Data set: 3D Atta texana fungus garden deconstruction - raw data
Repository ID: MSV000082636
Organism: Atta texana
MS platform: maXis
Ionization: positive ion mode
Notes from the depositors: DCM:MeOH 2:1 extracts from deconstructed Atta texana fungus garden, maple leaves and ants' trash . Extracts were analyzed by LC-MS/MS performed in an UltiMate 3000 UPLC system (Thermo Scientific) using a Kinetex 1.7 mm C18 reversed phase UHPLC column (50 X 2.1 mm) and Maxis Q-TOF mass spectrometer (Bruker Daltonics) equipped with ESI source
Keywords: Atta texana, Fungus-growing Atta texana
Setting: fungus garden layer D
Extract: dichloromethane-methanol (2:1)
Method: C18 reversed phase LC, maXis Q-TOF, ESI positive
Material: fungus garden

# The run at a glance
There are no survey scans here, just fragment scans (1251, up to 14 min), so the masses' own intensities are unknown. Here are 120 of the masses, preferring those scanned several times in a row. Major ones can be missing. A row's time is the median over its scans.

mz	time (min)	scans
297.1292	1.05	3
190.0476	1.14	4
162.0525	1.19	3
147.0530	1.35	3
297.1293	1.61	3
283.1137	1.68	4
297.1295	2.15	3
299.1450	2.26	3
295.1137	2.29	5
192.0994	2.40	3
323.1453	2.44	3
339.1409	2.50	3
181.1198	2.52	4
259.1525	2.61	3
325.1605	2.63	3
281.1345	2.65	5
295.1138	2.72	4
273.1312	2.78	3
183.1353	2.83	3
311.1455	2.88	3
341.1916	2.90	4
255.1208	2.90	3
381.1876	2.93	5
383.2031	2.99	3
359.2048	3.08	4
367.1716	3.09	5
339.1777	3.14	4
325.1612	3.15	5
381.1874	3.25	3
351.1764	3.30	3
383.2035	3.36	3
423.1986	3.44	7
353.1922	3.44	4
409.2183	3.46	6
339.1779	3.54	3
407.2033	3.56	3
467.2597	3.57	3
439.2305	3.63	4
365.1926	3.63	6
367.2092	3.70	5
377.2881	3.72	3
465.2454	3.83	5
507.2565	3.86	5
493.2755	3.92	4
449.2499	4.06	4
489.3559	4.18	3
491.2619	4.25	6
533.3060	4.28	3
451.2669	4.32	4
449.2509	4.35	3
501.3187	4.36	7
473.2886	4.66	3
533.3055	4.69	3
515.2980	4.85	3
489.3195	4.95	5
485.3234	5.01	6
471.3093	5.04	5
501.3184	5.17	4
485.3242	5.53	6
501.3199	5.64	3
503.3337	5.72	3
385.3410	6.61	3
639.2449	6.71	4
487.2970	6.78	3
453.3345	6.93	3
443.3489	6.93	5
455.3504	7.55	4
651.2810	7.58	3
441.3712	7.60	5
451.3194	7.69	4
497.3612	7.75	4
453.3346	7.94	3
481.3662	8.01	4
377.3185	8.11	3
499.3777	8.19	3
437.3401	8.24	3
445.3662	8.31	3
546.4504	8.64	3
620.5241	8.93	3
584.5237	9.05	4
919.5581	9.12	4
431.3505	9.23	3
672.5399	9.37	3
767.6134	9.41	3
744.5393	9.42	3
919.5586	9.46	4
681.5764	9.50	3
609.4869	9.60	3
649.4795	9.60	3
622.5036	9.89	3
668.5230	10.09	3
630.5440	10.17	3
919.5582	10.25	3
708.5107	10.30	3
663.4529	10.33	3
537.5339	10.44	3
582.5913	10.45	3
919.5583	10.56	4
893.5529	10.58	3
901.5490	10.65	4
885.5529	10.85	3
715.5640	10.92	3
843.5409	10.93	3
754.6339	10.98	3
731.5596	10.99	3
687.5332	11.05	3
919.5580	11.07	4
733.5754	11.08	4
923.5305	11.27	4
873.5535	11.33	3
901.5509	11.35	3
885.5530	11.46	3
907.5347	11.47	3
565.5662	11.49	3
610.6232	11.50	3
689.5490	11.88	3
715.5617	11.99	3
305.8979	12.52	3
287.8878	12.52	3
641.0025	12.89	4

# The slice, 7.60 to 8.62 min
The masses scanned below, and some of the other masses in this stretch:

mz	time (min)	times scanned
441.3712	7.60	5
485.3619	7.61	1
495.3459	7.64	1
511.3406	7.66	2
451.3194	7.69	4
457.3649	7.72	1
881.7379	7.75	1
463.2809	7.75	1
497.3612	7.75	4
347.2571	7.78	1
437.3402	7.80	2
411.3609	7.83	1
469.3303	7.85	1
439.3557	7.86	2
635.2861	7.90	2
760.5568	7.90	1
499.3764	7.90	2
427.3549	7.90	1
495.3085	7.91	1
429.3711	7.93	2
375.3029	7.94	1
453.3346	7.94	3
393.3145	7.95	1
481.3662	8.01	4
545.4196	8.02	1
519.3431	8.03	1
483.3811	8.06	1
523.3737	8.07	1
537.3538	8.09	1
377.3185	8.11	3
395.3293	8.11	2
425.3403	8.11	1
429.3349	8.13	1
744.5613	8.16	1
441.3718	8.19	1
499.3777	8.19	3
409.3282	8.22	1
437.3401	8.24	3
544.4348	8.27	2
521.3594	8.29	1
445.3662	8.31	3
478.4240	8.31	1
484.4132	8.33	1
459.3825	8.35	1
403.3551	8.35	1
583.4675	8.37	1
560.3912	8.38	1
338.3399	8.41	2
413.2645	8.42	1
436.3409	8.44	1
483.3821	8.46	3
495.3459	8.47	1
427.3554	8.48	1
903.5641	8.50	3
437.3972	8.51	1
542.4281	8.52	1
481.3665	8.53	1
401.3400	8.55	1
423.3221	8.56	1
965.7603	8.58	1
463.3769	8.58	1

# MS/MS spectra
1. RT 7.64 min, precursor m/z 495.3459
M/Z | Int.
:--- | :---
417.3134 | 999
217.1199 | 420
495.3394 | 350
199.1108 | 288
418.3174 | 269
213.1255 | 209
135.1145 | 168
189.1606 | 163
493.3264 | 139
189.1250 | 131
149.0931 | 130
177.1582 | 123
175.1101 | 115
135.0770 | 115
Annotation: Composition C32H47O4+; not identified further. This scan alone may not settle the call.

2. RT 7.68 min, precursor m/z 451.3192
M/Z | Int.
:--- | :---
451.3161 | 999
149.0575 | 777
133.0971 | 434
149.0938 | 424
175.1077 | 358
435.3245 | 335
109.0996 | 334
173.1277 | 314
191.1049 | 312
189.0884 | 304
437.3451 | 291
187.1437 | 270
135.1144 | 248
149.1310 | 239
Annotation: Unknown.

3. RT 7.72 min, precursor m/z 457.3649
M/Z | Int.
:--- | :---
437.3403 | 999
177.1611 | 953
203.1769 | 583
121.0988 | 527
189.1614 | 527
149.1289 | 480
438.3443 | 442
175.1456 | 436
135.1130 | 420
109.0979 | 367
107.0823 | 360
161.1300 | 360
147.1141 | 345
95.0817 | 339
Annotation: Composition C30H49O3+; not identified further. This scan alone may not settle the call. Much of the strong signal is not assigned to this ion.

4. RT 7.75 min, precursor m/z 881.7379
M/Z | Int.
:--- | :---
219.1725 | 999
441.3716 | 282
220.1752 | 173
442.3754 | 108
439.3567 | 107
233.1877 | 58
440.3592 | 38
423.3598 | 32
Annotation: Best ion formula, uncertain: C60H97O4+. The call may need more than this one scan.

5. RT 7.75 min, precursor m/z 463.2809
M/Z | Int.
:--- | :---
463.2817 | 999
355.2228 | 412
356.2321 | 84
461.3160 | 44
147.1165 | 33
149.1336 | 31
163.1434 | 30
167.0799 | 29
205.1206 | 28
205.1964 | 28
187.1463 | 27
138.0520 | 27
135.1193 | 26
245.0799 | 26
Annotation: Best ion formula, uncertain: C28H40NaO4+.
Possible structures for C28H40O4 [M+Na]+ (probability): Jiangxienone, CC(C)C(C)C=CC(C)C1CCC2C(=CC(=O)OC3(C)CCC=CC3=O)C(=O)CCC21C, p=0.29; something else, p=0.71
Peak assignments: 147.1165 = C11H15+; 205.1206 = C11H18NaO2+; 245.0799 = C14H13O4+; 355.2228 = C21H32NaO3+; 356.2321 = C21H33NaO3+•; 463.2817 = precursor

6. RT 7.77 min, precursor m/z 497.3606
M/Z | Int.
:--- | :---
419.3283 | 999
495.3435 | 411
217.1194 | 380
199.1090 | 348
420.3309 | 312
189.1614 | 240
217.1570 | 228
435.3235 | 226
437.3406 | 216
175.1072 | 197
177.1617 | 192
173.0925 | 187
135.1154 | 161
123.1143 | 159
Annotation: Composition C32H49O4+; not identified further. This scan alone may not settle the call.

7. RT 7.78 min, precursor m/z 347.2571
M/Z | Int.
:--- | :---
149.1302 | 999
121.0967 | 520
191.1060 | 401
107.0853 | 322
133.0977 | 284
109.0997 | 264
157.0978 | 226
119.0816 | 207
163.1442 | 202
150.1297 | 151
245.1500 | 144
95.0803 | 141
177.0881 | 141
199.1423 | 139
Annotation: Composition C22H35O3+; not identified further. Much of the strong signal is not assigned to this ion.

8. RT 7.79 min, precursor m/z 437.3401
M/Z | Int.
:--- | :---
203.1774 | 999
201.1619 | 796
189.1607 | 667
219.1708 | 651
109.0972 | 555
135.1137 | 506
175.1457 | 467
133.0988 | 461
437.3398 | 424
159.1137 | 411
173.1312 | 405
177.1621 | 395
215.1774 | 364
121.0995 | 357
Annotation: Composition C30H45O2+; not identified further. Much of the strong signal is not assigned to this ion.

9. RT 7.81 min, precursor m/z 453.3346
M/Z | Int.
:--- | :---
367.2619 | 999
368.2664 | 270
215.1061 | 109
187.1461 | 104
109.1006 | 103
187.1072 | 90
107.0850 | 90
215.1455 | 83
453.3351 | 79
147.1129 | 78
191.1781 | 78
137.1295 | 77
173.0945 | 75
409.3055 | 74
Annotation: Best ion formula, uncertain: C30H45O3+. This scan alone may not settle the call.
Peak assignments: 107.0850 = C8H11+; 109.1006 = C8H13+; 215.1061 = C14H15O2+; 367.2619 = C25H35O2+ (loss of C5H10O); 453.3351 = precursor

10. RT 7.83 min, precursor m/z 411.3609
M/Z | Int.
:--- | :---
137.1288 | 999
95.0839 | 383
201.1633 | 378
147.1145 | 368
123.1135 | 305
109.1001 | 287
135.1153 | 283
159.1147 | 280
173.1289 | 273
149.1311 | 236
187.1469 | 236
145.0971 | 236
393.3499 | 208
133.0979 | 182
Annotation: Composition C29H47O+; not identified further. This scan alone may not settle the call. Much of the strong signal is not assigned to this ion.

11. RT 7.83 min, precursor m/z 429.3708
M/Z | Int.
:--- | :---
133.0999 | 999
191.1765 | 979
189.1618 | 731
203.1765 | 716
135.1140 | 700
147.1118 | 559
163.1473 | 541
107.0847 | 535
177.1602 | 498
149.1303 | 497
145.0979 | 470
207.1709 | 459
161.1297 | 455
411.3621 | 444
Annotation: Best ion formula, uncertain: C29H49O2+. Much of the strong signal is not assigned to this ion.

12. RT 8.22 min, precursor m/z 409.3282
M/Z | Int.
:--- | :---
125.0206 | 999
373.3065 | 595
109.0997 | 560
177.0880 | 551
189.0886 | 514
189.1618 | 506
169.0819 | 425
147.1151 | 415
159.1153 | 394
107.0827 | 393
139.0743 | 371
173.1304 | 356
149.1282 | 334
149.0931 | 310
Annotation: Precursor loses 2 H2O to 373.3065. Small ions: 149.1282 C6H17N2O2+.

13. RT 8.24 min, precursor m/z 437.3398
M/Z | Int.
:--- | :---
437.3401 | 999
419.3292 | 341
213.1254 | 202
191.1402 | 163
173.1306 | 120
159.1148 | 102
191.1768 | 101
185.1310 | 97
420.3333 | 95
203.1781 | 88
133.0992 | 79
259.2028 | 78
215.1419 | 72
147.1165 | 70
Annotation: Composition C30H45O2+; not identified further. This scan alone may not settle the call.

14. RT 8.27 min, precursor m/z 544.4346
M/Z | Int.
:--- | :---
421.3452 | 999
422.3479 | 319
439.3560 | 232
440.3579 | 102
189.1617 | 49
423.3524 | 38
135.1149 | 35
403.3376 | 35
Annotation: Ion C34H58NO4+, likely [M+NH4]+ of C34H54O4; structure open. Much of the strong signal is not assigned to this ion.

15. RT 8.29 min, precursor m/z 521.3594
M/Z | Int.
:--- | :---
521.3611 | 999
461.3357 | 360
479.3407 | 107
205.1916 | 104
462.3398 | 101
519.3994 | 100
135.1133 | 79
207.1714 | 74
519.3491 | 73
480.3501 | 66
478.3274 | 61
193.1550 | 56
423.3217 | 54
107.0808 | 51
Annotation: Best ion formula, uncertain: C32H50NaO4+.

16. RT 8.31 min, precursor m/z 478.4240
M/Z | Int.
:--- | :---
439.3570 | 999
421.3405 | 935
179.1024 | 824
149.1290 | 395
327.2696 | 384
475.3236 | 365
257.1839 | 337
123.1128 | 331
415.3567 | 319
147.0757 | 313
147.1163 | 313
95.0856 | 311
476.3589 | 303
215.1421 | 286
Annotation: Best ion formula, uncertain: C30H56NO3+. Much of the strong signal is not assigned to this ion.

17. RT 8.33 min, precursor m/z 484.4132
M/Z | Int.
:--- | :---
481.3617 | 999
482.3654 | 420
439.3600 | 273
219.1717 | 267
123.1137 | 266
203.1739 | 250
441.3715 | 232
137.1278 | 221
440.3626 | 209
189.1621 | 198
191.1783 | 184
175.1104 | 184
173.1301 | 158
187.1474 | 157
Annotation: Best ion formula, uncertain: C32H54NO2+. Much of the strong signal is not assigned to this ion.

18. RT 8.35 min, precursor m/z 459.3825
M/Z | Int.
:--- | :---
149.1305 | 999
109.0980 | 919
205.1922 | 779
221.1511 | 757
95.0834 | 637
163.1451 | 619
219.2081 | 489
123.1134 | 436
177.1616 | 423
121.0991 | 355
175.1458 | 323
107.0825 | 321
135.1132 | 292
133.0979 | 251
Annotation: Best ion formula, uncertain: C30H51O3+. Another ion of the same compound would help confirm this. Much of the strong signal is not assigned to this ion.

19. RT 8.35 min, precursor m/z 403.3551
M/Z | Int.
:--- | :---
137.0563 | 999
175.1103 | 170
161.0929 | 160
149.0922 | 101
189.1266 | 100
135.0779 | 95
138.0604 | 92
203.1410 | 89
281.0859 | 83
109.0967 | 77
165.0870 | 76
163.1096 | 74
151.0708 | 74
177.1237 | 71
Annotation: Best ion formula, uncertain: C27H47O2+. This scan alone may not settle the call. Much of the strong signal is not assigned to this ion.

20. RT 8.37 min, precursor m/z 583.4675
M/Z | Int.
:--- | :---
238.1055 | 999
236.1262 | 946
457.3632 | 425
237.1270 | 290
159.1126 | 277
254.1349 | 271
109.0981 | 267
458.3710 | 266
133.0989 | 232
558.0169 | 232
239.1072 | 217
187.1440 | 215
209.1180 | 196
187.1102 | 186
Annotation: Small ions: 159.1126 C7H15N2O2+.

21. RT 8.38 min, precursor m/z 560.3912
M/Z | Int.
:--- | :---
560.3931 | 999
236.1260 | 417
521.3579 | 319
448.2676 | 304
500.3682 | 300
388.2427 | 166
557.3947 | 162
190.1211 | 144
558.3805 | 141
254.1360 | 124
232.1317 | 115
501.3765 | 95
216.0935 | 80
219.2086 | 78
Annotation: Ion C31H55NNaO6+, likely [M+Na]+ of C31H55NO6; structure open. Likely class: Fatty Acyls. This scan alone may not settle the call.
Peak assignments: 216.0935 = C17H12+•; 232.1317 = C12H19NNaO2+; 236.1260 = C11H19NNaO3+; 254.1360 = C11H21NNaO4+; 448.2676 = C23H39NNaO6+; 500.3682 = C29H51NNaO4+ (loss of C2H4O2); 501.3765 = C29H52NNaO4+•; 560.3931 = precursor

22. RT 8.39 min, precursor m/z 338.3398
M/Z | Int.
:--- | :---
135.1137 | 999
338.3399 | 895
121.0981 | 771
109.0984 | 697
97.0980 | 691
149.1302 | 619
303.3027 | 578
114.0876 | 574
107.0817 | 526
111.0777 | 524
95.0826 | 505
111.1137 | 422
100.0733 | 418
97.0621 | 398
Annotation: Best ion formula, uncertain: C22H44NO+. This scan alone may not settle the call. Much of the strong signal is not assigned to this ion.

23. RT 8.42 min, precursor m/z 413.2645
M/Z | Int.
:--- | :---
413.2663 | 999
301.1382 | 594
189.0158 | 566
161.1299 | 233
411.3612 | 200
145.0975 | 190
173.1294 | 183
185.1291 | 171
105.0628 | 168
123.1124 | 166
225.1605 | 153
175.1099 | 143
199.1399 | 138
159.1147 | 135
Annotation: Composition C24H38NaO4+; not identified further. Likely class: Benzene and substituted derivatives. This scan alone may not settle the call.
Peak assignments: 175.1099 = C10H16NaO+; 189.0158 = C8H6NaO4+; 413.2663 = precursor

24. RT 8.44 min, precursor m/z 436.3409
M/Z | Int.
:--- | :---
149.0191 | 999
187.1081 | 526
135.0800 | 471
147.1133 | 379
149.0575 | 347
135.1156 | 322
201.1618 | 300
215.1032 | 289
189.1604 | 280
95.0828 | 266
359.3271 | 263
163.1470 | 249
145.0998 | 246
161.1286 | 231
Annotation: Best ion formula, uncertain: C26H46NO4+. Much of the strong signal is not assigned to this ion.

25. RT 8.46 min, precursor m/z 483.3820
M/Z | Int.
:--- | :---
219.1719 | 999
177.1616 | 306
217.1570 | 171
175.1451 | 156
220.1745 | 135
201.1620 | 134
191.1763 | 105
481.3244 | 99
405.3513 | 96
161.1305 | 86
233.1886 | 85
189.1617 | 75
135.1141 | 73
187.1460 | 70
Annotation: Composition C32H51O3+; not identified further. This scan alone may not settle the call. Much of the strong signal is not assigned to this ion.

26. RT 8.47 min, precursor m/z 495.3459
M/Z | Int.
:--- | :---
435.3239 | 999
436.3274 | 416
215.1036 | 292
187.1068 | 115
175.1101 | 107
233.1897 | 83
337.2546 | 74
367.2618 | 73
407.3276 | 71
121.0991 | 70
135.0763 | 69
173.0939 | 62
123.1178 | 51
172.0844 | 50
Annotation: Best ion formula, uncertain: C32H47O4+.
Peak assignments: 233.1897 = C16H25O+; 367.2618 = C25H35O2+; 435.3239 = C30H43O2+ (loss of C2H4O2)

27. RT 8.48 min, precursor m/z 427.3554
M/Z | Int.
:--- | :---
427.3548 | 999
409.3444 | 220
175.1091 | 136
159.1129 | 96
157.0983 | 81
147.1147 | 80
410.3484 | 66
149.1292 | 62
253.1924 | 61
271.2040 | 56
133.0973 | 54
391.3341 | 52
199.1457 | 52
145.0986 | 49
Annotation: Composition C29H47O2+; not identified further. This scan alone may not settle the call.

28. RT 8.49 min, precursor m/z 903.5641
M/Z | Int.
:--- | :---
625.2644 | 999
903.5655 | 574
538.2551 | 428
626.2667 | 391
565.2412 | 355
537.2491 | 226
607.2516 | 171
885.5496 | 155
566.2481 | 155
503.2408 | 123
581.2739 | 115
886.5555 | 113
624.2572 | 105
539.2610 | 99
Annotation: Best ion formula, uncertain: C55H75N4O7+. This scan alone may not settle the call.
Peak assignments: 537.2491 = C32H33N4O4+; 538.2551 = C29H36N3O7+; 565.2412 = C33H33N4O5+; 581.2739 = C34H37N4O5+; 607.2516 = C35H35N4O6+; 624.2572 = C35H36N4O7+•; 625.2644 = C35H37N4O7+; 885.5496 = C55H73N4O6+ (loss of H2O); 886.5555 = C55H74N4O6+•; 903.5655 = precursor

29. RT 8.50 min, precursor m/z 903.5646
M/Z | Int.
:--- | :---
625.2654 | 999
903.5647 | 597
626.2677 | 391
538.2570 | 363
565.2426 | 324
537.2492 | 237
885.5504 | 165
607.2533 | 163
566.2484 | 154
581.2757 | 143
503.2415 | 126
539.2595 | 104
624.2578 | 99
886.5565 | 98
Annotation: Best ion formula, uncertain: C55H75N4O7+. This scan alone may not settle the call.
Peak assignments: 537.2492 = C32H33N4O4+; 565.2426 = C33H33N4O5+; 581.2757 = C34H37N4O5+; 607.2533 = C35H35N4O6+; 625.2654 = C35H37N4O7+; 885.5504 = C55H73N4O6+ (loss of H2O); 903.5647 = precursor

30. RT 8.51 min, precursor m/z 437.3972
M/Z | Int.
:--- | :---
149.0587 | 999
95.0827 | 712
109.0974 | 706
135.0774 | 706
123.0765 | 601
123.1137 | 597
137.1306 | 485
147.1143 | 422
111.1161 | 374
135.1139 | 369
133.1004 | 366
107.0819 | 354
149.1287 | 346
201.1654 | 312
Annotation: Composition C28H53O3+; not identified further. This scan alone may not settle the call. Much of the strong signal is not assigned to this ion.

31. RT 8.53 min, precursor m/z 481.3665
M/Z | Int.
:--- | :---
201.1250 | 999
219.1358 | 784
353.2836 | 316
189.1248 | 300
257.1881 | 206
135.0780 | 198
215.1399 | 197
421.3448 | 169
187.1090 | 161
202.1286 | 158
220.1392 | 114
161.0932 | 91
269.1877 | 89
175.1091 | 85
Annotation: Best ion formula, uncertain: C32H49O3+. This scan alone may not settle the call. Much of the strong signal is not assigned to this ion.

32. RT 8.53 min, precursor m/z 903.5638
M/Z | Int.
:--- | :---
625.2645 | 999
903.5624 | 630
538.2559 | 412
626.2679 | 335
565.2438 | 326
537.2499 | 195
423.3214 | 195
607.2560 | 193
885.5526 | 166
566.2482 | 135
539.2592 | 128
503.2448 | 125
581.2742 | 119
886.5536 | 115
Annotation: Tentatively C=Cc1c(C)c2cc3nc(c4c5nc(cc6[nH]c(cc1[nH]2)c(C)c6CC)C(C)=C5C(=O)OC4(O)C(=O)OC)C(CCC(=O)OCC=C(C)CCCC(C)CCCC(C)CCCC(C)C)C3C or a related isomer (C55H74N4O7, [M+H]+). This scan alone may not settle the call.
Peak assignments: 423.3214 = C24H43N2O4+; 537.2499 = C32H33N4O4+; 565.2438 = C33H33N4O5+; 581.2742 = C34H37N4O5+; 607.2560 = C35H35N4O6+; 625.2645 = C35H37N4O7+; 885.5526 = C55H73N4O6+ (loss of H2O); 903.5624 = precursor

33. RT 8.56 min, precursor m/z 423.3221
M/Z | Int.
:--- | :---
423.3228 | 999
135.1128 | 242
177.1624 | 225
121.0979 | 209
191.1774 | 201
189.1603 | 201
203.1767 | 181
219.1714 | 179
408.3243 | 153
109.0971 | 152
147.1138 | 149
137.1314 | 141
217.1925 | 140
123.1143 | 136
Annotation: Ion C27H44NaO2+, likely [M+Na]+ of C27H44O2; structure open. Another ion of the same compound would help confirm this.
Peak assignments: 137.1314 = C10H17+; 219.1714 = C13H24NaO+; 423.3228 = precursor

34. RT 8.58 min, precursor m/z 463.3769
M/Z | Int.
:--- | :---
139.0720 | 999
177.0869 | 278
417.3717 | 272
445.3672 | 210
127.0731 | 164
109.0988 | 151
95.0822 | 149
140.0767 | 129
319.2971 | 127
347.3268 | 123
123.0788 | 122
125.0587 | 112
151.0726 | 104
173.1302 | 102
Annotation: Composition C29H51O4+; not identified further. This scan alone may not settle the call. Much of the strong signal is not assigned to this ion.

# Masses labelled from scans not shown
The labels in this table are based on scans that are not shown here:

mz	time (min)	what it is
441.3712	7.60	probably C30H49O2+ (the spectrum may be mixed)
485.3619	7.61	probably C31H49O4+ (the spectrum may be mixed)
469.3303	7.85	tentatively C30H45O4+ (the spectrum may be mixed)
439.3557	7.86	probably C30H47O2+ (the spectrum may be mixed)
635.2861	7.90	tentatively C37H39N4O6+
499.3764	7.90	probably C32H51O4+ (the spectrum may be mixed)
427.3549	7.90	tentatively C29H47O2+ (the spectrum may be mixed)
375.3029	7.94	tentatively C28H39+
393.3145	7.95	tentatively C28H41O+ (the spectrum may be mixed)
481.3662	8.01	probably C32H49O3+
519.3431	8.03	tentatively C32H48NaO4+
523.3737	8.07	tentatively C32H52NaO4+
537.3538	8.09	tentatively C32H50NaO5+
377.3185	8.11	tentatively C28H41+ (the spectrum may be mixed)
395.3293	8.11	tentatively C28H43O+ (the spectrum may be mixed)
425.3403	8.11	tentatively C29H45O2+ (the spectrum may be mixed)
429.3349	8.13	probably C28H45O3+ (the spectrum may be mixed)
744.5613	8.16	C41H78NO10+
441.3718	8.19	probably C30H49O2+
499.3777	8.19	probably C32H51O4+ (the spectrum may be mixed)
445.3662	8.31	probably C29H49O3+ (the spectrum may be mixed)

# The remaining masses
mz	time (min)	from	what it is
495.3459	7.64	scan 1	probably C32H47O4+
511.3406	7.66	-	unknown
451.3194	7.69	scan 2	unknown
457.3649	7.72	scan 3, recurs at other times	probably C30H49O3+ (the spectrum may be mixed) (perhaps background, or a peak's tail)
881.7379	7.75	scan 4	tentatively C60H97O4+
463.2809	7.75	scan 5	tentatively C28H40NaO4+
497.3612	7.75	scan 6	probably C32H49O4+
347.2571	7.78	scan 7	probably C22H35O3+ (the spectrum may be mixed)
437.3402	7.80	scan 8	probably C30H45O2+ (the spectrum may be mixed)
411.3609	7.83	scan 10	probably C29H47O+ (the spectrum may be mixed)
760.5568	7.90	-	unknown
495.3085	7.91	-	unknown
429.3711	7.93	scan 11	tentatively C29H49O2+ (the spectrum may be mixed)
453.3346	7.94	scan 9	tentatively C30H45O3+
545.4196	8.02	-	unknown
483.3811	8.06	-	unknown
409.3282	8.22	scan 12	unknown
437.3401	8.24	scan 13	probably C30H45O2+
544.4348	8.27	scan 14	probably C34H54O4 [M+NH4]+ (the spectrum may be mixed)
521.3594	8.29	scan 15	tentatively C32H50NaO4+
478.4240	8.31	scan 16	tentatively C30H56NO3+ (the spectrum may be mixed)
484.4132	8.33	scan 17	tentatively C32H54NO2+ (the spectrum may be mixed)
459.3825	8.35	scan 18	tentatively C30H51O3+ (the spectrum may be mixed)
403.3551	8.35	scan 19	tentatively C27H47O2+ (the spectrum may be mixed)
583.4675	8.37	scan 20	unknown
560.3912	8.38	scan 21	probably C31H55NO6 [M+Na]+
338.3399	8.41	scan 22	tentatively C22H44NO+ (the spectrum may be mixed)
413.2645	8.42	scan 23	probably C24H38NaO4+
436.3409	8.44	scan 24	tentatively C26H46NO4+ (the spectrum may be mixed)
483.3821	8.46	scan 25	probably C32H51O3+ (the spectrum may be mixed)
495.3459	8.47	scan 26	tentatively C32H47O4+
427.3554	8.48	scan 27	probably C29H47O2+
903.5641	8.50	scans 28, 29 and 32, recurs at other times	tentatively C=Cc1c(C)c2cc3nc(c4c5nc(cc6[nH]c(cc1[nH]2)c(C)c6CC)C(C)=C5C(=O)OC4(O)C(=O)OC)C(CCC(=O)OCC=C(C)CCCC(C)CCCC(C)CCCC(C)C)C3C or an isomer, C55H74N4O7 [M+H]+ (perhaps background, or a peak's tail)
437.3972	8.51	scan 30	probably C28H53O3+ (the spectrum may be mixed)
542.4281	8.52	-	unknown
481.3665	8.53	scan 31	tentatively C32H49O3+ (the spectrum may be mixed)
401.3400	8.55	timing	probably [M+H]+ of the molecule that gives 423.3221 (C27H44O2)
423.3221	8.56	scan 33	probably C27H44O2 [M+Na]+
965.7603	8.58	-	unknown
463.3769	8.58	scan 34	probably C29H51O4+ (the spectrum may be mixed)

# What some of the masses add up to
- At 8.56 min, 2 masses probably come from one molecule, C27H44O2: 423.3221 [M+Na]+ and 401.3400 [M+H]+.